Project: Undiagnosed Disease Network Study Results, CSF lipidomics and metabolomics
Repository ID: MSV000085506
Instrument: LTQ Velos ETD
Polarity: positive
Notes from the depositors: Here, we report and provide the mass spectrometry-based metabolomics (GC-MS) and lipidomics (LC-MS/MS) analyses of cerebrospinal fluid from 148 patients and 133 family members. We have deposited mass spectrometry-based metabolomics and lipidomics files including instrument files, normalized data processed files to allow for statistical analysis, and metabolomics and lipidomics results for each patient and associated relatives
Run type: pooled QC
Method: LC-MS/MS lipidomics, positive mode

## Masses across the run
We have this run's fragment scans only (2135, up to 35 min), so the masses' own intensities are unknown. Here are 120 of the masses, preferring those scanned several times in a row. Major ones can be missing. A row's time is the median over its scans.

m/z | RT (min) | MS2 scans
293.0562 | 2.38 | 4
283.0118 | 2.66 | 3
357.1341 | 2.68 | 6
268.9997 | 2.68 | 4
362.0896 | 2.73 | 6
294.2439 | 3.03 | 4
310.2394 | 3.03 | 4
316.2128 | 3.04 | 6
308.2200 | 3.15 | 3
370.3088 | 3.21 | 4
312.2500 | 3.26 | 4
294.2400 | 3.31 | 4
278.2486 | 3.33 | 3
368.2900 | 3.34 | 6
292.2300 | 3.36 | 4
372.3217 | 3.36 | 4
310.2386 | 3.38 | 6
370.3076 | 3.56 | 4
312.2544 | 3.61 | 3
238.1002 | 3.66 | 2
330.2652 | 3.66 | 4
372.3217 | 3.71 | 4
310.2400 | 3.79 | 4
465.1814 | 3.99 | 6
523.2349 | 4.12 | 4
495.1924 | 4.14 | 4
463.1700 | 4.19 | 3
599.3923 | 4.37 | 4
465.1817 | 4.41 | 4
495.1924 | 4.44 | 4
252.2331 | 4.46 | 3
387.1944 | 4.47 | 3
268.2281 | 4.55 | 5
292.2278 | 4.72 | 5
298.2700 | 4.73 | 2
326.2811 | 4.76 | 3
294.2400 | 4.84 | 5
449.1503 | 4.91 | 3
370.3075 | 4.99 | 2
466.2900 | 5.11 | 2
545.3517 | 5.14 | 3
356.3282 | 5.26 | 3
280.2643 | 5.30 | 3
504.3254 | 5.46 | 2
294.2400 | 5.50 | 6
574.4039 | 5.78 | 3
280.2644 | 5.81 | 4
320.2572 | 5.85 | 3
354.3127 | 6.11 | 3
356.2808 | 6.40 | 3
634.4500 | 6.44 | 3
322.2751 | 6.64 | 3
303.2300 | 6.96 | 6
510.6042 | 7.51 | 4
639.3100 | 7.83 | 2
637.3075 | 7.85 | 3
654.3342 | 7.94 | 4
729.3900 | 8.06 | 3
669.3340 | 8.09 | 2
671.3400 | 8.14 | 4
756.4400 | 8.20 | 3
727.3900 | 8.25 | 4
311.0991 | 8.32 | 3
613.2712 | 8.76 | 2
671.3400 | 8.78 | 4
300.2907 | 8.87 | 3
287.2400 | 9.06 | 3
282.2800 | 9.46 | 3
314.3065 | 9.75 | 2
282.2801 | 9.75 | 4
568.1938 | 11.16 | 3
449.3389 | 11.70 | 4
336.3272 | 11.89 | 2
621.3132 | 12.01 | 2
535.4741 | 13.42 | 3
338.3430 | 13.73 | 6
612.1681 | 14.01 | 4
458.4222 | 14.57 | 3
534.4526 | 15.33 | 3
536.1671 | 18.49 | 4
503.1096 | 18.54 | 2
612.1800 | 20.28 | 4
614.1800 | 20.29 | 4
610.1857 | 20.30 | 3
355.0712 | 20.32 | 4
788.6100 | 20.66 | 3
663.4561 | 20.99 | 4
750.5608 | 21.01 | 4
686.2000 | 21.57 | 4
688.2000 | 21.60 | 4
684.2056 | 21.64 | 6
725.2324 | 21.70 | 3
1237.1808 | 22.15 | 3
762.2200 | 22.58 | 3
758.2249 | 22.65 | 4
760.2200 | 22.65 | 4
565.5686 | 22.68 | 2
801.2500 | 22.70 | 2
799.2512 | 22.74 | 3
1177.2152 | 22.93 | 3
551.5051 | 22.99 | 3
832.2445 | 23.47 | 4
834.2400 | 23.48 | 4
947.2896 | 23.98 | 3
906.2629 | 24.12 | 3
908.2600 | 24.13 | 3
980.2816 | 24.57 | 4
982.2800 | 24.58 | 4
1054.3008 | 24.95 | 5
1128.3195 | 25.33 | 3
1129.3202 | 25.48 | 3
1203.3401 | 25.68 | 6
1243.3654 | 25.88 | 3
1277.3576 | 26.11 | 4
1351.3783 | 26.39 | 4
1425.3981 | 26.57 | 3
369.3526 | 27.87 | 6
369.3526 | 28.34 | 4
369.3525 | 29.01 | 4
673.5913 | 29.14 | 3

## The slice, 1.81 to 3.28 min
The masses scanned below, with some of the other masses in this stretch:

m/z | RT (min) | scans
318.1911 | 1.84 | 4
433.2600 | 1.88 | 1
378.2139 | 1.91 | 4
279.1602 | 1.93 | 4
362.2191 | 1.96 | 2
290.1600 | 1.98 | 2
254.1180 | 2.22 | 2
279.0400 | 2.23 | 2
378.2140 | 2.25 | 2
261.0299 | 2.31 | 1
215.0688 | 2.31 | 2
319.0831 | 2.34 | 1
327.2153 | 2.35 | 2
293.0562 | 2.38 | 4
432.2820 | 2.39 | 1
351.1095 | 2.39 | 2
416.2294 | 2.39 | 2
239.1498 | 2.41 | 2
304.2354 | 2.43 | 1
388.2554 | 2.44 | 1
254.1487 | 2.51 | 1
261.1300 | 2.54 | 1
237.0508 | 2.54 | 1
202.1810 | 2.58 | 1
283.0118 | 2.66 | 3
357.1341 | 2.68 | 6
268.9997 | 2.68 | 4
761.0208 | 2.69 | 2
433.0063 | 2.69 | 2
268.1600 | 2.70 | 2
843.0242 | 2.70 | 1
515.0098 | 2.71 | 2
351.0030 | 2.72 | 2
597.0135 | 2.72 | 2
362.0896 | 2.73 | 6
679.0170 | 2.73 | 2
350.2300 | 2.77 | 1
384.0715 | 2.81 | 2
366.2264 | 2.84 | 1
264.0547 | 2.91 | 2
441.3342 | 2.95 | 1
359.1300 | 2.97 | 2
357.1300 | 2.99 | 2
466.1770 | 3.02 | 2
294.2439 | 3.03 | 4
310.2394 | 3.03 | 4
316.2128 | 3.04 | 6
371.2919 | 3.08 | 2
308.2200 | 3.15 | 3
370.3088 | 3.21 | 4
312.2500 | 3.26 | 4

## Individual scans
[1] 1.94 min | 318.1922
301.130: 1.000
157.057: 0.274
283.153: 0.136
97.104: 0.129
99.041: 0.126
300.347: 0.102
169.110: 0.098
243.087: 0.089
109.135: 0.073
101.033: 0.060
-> Ion formula C15H28NO6+; adduct and structure open. A better scan would help confirm this. Much of the strong signal is not assigned to this ion.

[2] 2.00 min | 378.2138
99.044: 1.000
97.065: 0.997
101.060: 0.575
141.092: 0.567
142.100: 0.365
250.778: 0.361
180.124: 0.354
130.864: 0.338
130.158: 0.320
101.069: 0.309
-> Tentative composition C17H32NO8+. A better scan would help confirm this. (p = 0.72).
Peak assignments:
- 97.065 C6H9O+
- 99.044 C5H7O2+
- 101.060 C5H9O2+
- 141.092 C8H13O2+
- 180.124 C7H18NO4+

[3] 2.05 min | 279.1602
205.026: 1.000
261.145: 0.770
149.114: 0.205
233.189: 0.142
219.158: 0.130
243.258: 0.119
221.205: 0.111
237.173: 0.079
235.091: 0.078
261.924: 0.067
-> Ion formula C16H23O4+; adduct and structure open. A better scan would help confirm this. Much of the strong signal is not assigned to this ion.

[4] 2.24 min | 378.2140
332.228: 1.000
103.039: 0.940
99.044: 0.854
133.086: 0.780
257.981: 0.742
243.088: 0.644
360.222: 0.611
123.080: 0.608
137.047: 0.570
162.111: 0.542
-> By mass alone: 103.039 C4H7O3+. Formula: undetermined. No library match.

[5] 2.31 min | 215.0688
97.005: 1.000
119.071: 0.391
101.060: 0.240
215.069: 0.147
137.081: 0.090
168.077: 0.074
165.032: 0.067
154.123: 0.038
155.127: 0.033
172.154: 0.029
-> Tentative composition C11H12NaO3+. A better scan would help confirm this. (p = 0.73).
Peak assignments:
- 101.060 C5H9O2+
- 215.069 C11H12NaO3+ (precursor)

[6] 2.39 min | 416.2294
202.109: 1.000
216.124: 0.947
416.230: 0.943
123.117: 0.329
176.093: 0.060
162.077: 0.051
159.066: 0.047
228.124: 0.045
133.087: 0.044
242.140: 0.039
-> C20H34NO8+; most likely C20H33NO8 as [M+H]+. No structure assigned. (p = 0.95).
Peak assignments:
- 123.117 C9H15+
- 133.087 C6H13O3+
- 159.066 C7H11O4+
- 162.077 C6H12NO4+
- 176.093 C7H14NO4+
- 202.109 C9H16NO4+
- 216.124 C10H18NO4+
- 228.124 C11H18NO4+
- 416.230 C20H34NO8+ (precursor)
Ranked candidates for C20H33NO8 [M+H]+:
- COC(=O)CCC(=O)OCCN1C(C)(C)CC(OC(=O)CCC(=O)O)CC1(C)C (in silico): 0.17
- none of these: 0.83

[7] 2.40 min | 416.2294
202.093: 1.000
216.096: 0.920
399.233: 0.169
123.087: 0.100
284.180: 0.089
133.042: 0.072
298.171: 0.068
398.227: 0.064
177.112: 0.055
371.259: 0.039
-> Ion formula C20H34NO8+; adduct and structure open. A better scan would help confirm this. Much of the strong signal is not assigned to this ion.

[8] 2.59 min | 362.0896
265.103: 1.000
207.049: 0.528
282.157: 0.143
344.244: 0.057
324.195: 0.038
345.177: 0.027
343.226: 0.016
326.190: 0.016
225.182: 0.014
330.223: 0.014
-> Tentative composition C12H21NNaO8S+. A better scan would help confirm this.

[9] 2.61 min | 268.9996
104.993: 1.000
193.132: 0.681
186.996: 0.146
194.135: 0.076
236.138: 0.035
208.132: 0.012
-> Likely salt cluster ion: C6H9O6Na4+. A better scan would help confirm this. (p = 0.91)

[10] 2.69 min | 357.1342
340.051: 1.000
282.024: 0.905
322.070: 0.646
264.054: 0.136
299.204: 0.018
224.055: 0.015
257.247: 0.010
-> Ion formula C12H25N2O8S+; adduct and structure open. A better scan would help confirm this. Much of the strong signal is not assigned to this ion.

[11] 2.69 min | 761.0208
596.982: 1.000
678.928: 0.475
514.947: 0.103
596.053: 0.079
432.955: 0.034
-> Likely salt cluster ion: C18H27O18Na10+. A better scan would help confirm this. (p = 0.84)

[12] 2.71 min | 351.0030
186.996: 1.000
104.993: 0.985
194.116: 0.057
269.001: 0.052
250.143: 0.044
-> Likely salt cluster ion: C8H12O8Na5+. (p = 0.97)

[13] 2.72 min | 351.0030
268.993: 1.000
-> Likely salt cluster ion: C8H12O8Na5+. A better scan would help confirm this. (p = 0.95)

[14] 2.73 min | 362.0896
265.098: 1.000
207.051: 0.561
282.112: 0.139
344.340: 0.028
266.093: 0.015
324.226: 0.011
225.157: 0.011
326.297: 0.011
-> Tentatively topiramate, CC1(C)OC2COC3(COS(N)(=O)=O)OC(C)(C)OC3C2O1 or a related isomer (C12H21NO8S, [M+Na]+). A better scan would help confirm this. (p = 0.70).
Peak assignments:
- 207.051 C7H11O7+
Ranked candidates for C12H21NO8S [M+Na]+:
- topiramate, CC1(C)OC2COC3(COS(N)(=O)=O)OC(C)(C)OC3C2O1: 0.17
- none of these: 0.83

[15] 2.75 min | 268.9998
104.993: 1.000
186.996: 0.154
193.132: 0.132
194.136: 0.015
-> Likely salt cluster ion: C6H9O6Na4+. A better scan would help confirm this. (p = 0.95)

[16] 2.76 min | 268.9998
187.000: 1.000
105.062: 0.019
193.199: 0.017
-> Likely salt cluster ion: C6H9O6Na4+. A better scan would help confirm this. (p = 0.95)

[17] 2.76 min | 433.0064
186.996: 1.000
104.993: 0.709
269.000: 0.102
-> Likely salt cluster ion: C10H15O10Na6+. (p = 0.87)

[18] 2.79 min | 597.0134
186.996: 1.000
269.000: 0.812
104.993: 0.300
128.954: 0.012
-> Likely salt cluster ion: C14H21O14Na8+. (p = 0.94)

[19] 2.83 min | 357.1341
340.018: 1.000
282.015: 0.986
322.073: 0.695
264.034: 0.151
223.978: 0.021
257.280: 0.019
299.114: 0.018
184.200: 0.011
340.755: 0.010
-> Appears at about the same time as scan 14, and the two masses fit one molecule, C12H21NO8S, as [M+Na]+ there and [M+NH4]+ here. The ion is then C12H25N2O8S+.

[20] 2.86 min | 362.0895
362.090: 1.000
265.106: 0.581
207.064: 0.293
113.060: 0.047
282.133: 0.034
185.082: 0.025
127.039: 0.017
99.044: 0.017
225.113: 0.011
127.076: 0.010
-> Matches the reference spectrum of topiramate. Formula C12H21NO8S, ion [M+Na]+, structure O=S(N)(=O)OCC12OCC3OC(C)(C)OC3C1OC(C)(C)O2. Isomers are not excluded.
Peak assignments:
- 113.060 C6H9O2+
- 185.082 C9H13O4+
- 207.064 C9H12NaO4+
- 265.106 C12H18NaO5+ (H3NO3S lost)
- 282.133 C12H21NNaO5+ (SO3 lost)
- 362.090 C12H21NNaO8S+ (precursor)

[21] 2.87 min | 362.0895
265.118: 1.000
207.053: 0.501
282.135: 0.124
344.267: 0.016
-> [M+Na]+ of C12H21NO8S; probably topiramate, CC1(C)OC2COC3(COS(N)(=O)=O)OC(C)(C)OC3C2O1 or a near isomer. (p = 0.87) Class: Dioxolopyrans. A better scan would help confirm this.

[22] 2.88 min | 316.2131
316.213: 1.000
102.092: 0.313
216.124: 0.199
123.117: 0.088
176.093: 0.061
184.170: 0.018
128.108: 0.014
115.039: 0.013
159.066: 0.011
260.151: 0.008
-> [M+H]+ of C16H29NO5; best candidate, uncertain: COC(=O)CCC(=O)OCCN1C(C)(C)CC(O)CC1(C)C. (p = 0.62). Class: Fatty Acyls.
Peak assignments:
- 102.092 C5H12NO+
- 115.039 C5H7O3+
- 123.117 C9H15+
- 128.108 C7H14NO+
- 176.093 C7H14NO4+
- 184.170 C11H22NO+
- 216.124 C10H18NO4+
- 316.213 C16H30NO5+ (precursor)
Ranked candidates for C16H29NO5 [M+H]+:
- COC(=O)CCC(=O)OCCN1C(C)(C)CC(O)CC1(C)C: 0.62
- C=C(CC(=O)OC)OOCCN1C(C)(C)CC(O)CC1(C)C: 0.07
- COC(=O)CCC(=O)OCCN1C(C)(C)CCC(O)C1(C)C: 0.05
- none of these: 0.26

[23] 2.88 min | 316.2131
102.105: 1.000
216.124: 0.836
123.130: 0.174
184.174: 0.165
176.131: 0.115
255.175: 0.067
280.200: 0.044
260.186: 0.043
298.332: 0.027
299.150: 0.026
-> C16H30NO5+; most likely C16H29NO5 as [M+H]+. No structure assigned. A better scan would help confirm this. (p = 0.77).
Peak assignments:
- 216.124 C10H18NO4+
- 260.186 C13H26NO4+ (C3H4O lost)
Ranked candidates for C16H29NO5 [M+H]+:
- COC(=O)CCC(=O)OCCN1C(C)(C)CC(O)CC1(C)C: 0.24
- C=C(CC(=O)OC)OOCCN1C(C)(C)CC(O)CC1(C)C: 0.09
- CC1(C)CC(O)CC(C)(C)N1CCOC(=O)CCCC(=O)O (in silico): 0.03
- none of these: 0.64

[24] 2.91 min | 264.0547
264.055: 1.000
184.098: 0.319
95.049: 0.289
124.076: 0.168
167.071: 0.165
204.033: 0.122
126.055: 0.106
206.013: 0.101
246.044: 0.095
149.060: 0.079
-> Tentative composition C9H14NO6S+. A better scan would help confirm this. (p = 0.73).
Peak assignments:
- 95.049 C6H7O+
- 124.076 C7H10NO+
- 126.055 C6H8NO2+
- 167.071 C9H11O3+ (H3NO3S lost)
- 184.098 C9H14NO3+ (SO3 lost)
- 204.033 C7H10NO4S+ (C2H4O2 lost)
- 206.013 C6H8NO5S+ (C3H6O lost)
- 246.044 C9H12NO5S+ (H2O lost)
- 264.055 C9H14NO6S+ (precursor)

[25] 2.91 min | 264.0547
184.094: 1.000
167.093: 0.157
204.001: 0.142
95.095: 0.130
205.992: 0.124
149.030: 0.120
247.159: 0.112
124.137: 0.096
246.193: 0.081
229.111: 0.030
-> Tentative composition C9H14NO6S+. A better scan would help confirm this. Much of the strong signal is not assigned to this ion.

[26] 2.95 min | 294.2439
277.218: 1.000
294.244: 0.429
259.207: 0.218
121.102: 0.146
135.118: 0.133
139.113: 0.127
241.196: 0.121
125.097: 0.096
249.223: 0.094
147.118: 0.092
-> Ion formula C18H32NO2+; adduct and structure open. (p = 1.00).
Peak assignments:
- 121.102 C9H13+
- 125.097 C8H13O+
- 135.118 C10H15+
- 139.113 C9H15O+
- 147.118 C11H15+
- 241.196 C18H25+ (2 H2O + NH3 lost)
- 249.223 C17H29O+ (CH3NO lost)
- 259.207 C18H27O+ (H2O + NH3 lost)
- 277.218 C18H29O2+ (NH3 lost)
- 294.244 C18H32NO2+ (precursor)

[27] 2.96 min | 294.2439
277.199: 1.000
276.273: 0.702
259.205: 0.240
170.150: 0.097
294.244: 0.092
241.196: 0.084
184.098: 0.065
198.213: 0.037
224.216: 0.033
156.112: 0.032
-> Tentative composition C18H32NO2+. Much of the strong signal is not assigned to this ion.

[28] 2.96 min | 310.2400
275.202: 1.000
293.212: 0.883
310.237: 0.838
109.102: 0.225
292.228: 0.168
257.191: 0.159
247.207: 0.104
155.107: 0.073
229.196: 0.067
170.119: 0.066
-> Ion formula C18H32NO3+; adduct and structure open. (p = 0.99).
Peak assignments:
- 109.102 C8H13+
- 155.107 C9H15O2+
- 170.119 C9H16NO2+
- 229.196 C17H25+
- 247.207 C17H27O+ (CH5NO2 lost)
- 257.191 C18H25O+ (2 H2O + NH3 lost)
- 275.202 C18H27O2+ (H2O + NH3 lost)
- 292.228 C18H30NO2+ (H2O lost)
- 293.212 C18H29O3+ (NH3 lost)
- 310.237 C18H32NO3+ (precursor)
Ranked candidates for C18H28O3 [M+NH4]+:
- FA 18:4+1O, CCC=CCC1C(=O)C=CC1CCCCCCCC(=O)O: 0.11
- none of these: 0.89

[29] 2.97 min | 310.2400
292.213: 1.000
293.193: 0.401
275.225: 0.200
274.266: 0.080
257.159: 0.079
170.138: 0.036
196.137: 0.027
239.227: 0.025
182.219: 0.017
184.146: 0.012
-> Ion formula C18H32NO3+; adduct and structure open. A better scan would help confirm this. Much of the strong signal is not assigned to this ion.

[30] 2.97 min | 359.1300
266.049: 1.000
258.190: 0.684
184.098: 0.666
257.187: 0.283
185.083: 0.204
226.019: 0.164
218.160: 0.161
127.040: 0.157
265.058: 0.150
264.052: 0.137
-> Tentative composition C12H25N2O8S+. The selected precursor is its M+2 isotope peak.

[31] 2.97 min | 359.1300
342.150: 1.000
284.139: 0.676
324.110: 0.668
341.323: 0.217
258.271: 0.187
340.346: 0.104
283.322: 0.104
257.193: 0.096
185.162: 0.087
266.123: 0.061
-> Tentative composition C12H25N2O8S+. The selected precursor is its M+2 isotope peak.

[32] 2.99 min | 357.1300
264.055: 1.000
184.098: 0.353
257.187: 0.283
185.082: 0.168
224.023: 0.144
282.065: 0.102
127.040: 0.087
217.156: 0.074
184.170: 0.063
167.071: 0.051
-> topiramate, C12H21NO8S, [M+NH4]+, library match (level 2). SMILES CC1(C)OC2COC3(COS(N)(=O)=O)OC(C)(C)OC3C2O1 Isomers are not excluded. (Dioxolopyrans).
Peak assignments:
- 127.040 C6H7O3+
- 167.071 C9H11O3+
- 184.098 C9H14NO3+
- 185.082 C9H13O4+
- 224.023 C6H10NO6S+
- 264.055 C9H14NO6S+
- 282.065 C9H16NO7S+ (C3H9NO lost)

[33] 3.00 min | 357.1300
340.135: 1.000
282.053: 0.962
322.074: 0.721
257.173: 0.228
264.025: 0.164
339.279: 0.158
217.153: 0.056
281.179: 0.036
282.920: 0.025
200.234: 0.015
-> Tentative composition C18H22NaO6+. Much of the strong signal is not assigned to this ion.

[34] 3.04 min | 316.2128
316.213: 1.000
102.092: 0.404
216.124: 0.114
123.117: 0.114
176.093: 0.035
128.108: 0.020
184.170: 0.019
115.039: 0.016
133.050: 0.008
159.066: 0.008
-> [M+H]+ of C16H29NO5; best candidate, uncertain: COC(=O)CCC(=O)OCCN1C(C)(C)CC(O)CC1(C)C. (p = 0.61).
Peak assignments:
- 102.092 C5H12NO+
- 115.039 C5H7O3+
- 123.117 C9H15+
- 128.108 C7H14NO+
- 176.093 C7H14NO4+
- 184.170 C11H22NO+
- 216.124 C10H18NO4+
- 316.213 C16H30NO5+ (precursor)
Ranked candidates for C16H29NO5 [M+H]+:
- COC(=O)CCC(=O)OCCN1C(C)(C)CC(O)CC1(C)C: 0.61
- C=C(CC(=O)OC)OOCCN1C(C)(C)CC(O)CC1(C)C: 0.07
- COC(=O)CCC(=O)OCCN1C(C)(C)CCC(O)C1(C)C: 0.05
- none of these: 0.27

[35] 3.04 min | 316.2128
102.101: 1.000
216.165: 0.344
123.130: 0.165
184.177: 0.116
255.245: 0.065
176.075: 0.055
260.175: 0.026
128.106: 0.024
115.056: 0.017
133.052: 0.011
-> Ion formula C16H30NO5+; adduct and structure open. A better scan would help confirm this. Much of the strong signal is not assigned to this ion.

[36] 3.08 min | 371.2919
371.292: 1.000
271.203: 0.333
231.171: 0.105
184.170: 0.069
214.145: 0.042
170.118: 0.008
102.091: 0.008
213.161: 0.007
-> C20H39N2O4+; most likely C20H38N2O4 as [M+H]+. No structure assigned. (p = 0.87).
Peak assignments:
- 184.170 C11H22NO+
- 214.145 C11H20NO3+
- 231.171 C11H23N2O3+
- 271.203 C14H27N2O3+
- 371.292 C20H39N2O4+ (precursor)

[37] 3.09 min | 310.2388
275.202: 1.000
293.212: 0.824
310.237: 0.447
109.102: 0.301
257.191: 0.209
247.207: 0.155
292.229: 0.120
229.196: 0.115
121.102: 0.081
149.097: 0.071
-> Ion formula C18H32NO3+; adduct and structure open. (p = 0.99).
Peak assignments:
- 109.102 C8H13+
- 121.102 C9H13+
- 149.097 C10H13O+
- 229.196 C17H25+
- 247.207 C17H27O+ (CH5NO2 lost)
- 257.191 C18H25O+ (2 H2O + NH3 lost)
- 275.202 C18H27O2+ (H2O + NH3 lost)
- 292.229 C18H30NO2+ (H2O lost)
- 293.212 C18H29O3+ (NH3 lost)
- 310.237 C18H32NO3+ (precursor)

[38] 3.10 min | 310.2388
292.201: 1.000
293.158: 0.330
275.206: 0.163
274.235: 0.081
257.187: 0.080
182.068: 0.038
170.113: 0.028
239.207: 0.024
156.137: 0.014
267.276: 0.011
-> Ion formula C18H32NO3+; adduct and structure open. A better scan would help confirm this.

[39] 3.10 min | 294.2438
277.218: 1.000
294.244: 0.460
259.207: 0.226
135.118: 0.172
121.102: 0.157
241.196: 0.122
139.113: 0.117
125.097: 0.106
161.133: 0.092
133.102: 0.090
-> Ion formula C18H32NO2+; adduct and structure open. (p = 1.00).
Peak assignments:
- 121.102 C9H13+
- 125.097 C8H13O+
- 133.102 C10H13+
- 135.118 C10H15+
- 139.113 C9H15O+
- 161.133 C12H17+
- 241.196 C18H25+ (2 H2O + NH3 lost)
- 259.207 C18H27O+ (H2O + NH3 lost)
- 277.218 C18H29O2+ (NH3 lost)
- 294.244 C18H32NO2+ (precursor)

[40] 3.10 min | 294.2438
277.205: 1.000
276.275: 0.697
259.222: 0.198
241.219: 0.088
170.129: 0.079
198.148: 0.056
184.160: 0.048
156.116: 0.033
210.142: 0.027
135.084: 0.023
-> Tentative composition C18H32NO2+.

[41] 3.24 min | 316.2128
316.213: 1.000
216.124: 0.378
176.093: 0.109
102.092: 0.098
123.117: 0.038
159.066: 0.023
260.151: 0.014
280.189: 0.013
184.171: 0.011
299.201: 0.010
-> [M+H]+ of C16H29NO5; best candidate, uncertain: COC(=O)CCC(=O)OCCN1C(C)(C)CC(O)CC1(C)C. (p = 0.63).
Peak assignments:
- 102.092 C5H12NO+
- 123.117 C9H15+
- 159.066 C7H11O4+
- 176.093 C7H14NO4+
- 216.124 C10H18NO4+
- 316.213 C16H30NO5+ (precursor)
Ranked candidates for C16H29NO5 [M+H]+:
- COC(=O)CCC(=O)OCCN1C(C)(C)CC(O)CC1(C)C: 0.63
- C=C(CC(=O)OC)OOCCN1C(C)(C)CC(O)CC1(C)C: 0.06
- COC(=O)CCC(=O)OCCN1C(C)(C)CCC(O)C1(C)C: 0.03
- none of these: 0.28

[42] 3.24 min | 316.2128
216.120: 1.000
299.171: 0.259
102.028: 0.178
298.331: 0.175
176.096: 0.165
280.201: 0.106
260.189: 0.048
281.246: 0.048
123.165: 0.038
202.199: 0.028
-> Ion formula C16H30NO5+; adduct and structure open. A better scan would help confirm this. Much of the strong signal is not assigned to this ion.

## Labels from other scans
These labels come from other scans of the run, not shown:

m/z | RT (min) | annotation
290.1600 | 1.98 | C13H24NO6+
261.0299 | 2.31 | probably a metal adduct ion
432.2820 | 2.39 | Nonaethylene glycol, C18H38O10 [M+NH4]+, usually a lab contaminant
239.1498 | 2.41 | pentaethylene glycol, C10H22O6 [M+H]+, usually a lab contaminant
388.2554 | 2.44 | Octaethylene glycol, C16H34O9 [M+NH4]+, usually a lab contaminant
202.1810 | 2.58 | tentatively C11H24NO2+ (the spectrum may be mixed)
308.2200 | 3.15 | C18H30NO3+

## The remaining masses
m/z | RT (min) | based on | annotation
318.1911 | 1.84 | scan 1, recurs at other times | probably C15H28NO6+ (the spectrum may be mixed) (perhaps background, or a peak's tail)
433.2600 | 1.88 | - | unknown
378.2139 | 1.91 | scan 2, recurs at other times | tentatively C17H32NO8+ (perhaps background, or a peak's tail)
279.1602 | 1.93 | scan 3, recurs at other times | probably C16H23O4+ (the spectrum may be mixed) (perhaps background, or a peak's tail)
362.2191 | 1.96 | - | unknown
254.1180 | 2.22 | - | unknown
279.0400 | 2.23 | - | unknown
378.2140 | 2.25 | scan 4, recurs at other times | unknown (perhaps background, or a peak's tail)
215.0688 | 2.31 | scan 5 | tentatively C11H12NaO3+
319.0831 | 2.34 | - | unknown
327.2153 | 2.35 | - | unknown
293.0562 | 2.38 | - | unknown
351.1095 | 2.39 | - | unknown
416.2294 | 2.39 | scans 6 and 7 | probably C20H33NO8 [M+H]+
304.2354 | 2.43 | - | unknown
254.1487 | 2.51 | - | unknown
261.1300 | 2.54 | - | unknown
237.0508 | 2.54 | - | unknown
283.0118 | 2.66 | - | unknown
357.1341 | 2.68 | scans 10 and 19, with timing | probably [M+NH4]+ of the molecule that gives 362.0896 (putatively topiramate or an isomer)
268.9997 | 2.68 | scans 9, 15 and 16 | probably a salt cluster ion
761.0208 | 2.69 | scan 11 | probably a salt cluster ion
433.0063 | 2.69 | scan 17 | probably a salt cluster ion
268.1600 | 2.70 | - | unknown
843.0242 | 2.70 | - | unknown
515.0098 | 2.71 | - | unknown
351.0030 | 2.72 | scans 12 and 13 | probably a salt cluster ion
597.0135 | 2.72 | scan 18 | probably a salt cluster ion
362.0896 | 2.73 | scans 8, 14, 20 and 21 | putatively topiramate or an isomer, C12H21NO8S [M+Na]+
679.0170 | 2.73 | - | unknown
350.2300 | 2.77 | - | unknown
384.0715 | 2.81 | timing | probably [M+2Na-H]+ of the molecule that gives 362.0896 (putatively topiramate or an isomer)
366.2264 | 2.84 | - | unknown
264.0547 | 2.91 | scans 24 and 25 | tentatively C9H14NO6S+
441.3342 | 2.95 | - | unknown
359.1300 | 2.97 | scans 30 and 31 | perhaps an isotope peak of C12H25N2O8S+
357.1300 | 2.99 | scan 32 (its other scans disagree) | putatively topiramate or an isomer, C12H21NO8S [M+NH4]+
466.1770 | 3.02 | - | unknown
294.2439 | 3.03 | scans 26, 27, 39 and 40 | C18H32NO2+
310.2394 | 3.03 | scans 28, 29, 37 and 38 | C18H32NO3+
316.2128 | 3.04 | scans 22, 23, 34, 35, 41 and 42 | tentatively COC(=O)CCC(=O)OCCN1C(C)(C)CC(O)CC1(C)C, C16H29NO5 [M+H]+, usually a lab contaminant
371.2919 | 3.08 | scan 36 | probably C20H38N2O4 [M+H]+
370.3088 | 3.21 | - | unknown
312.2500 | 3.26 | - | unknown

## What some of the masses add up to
- At 2.73 min, 3 masses probably come from one molecule, putatively topiramate or an isomer (C12H21NO8S): 362.0896 [M+Na]+, 357.1341 [M+NH4]+ and 384.0715 [M+2Na-H]+.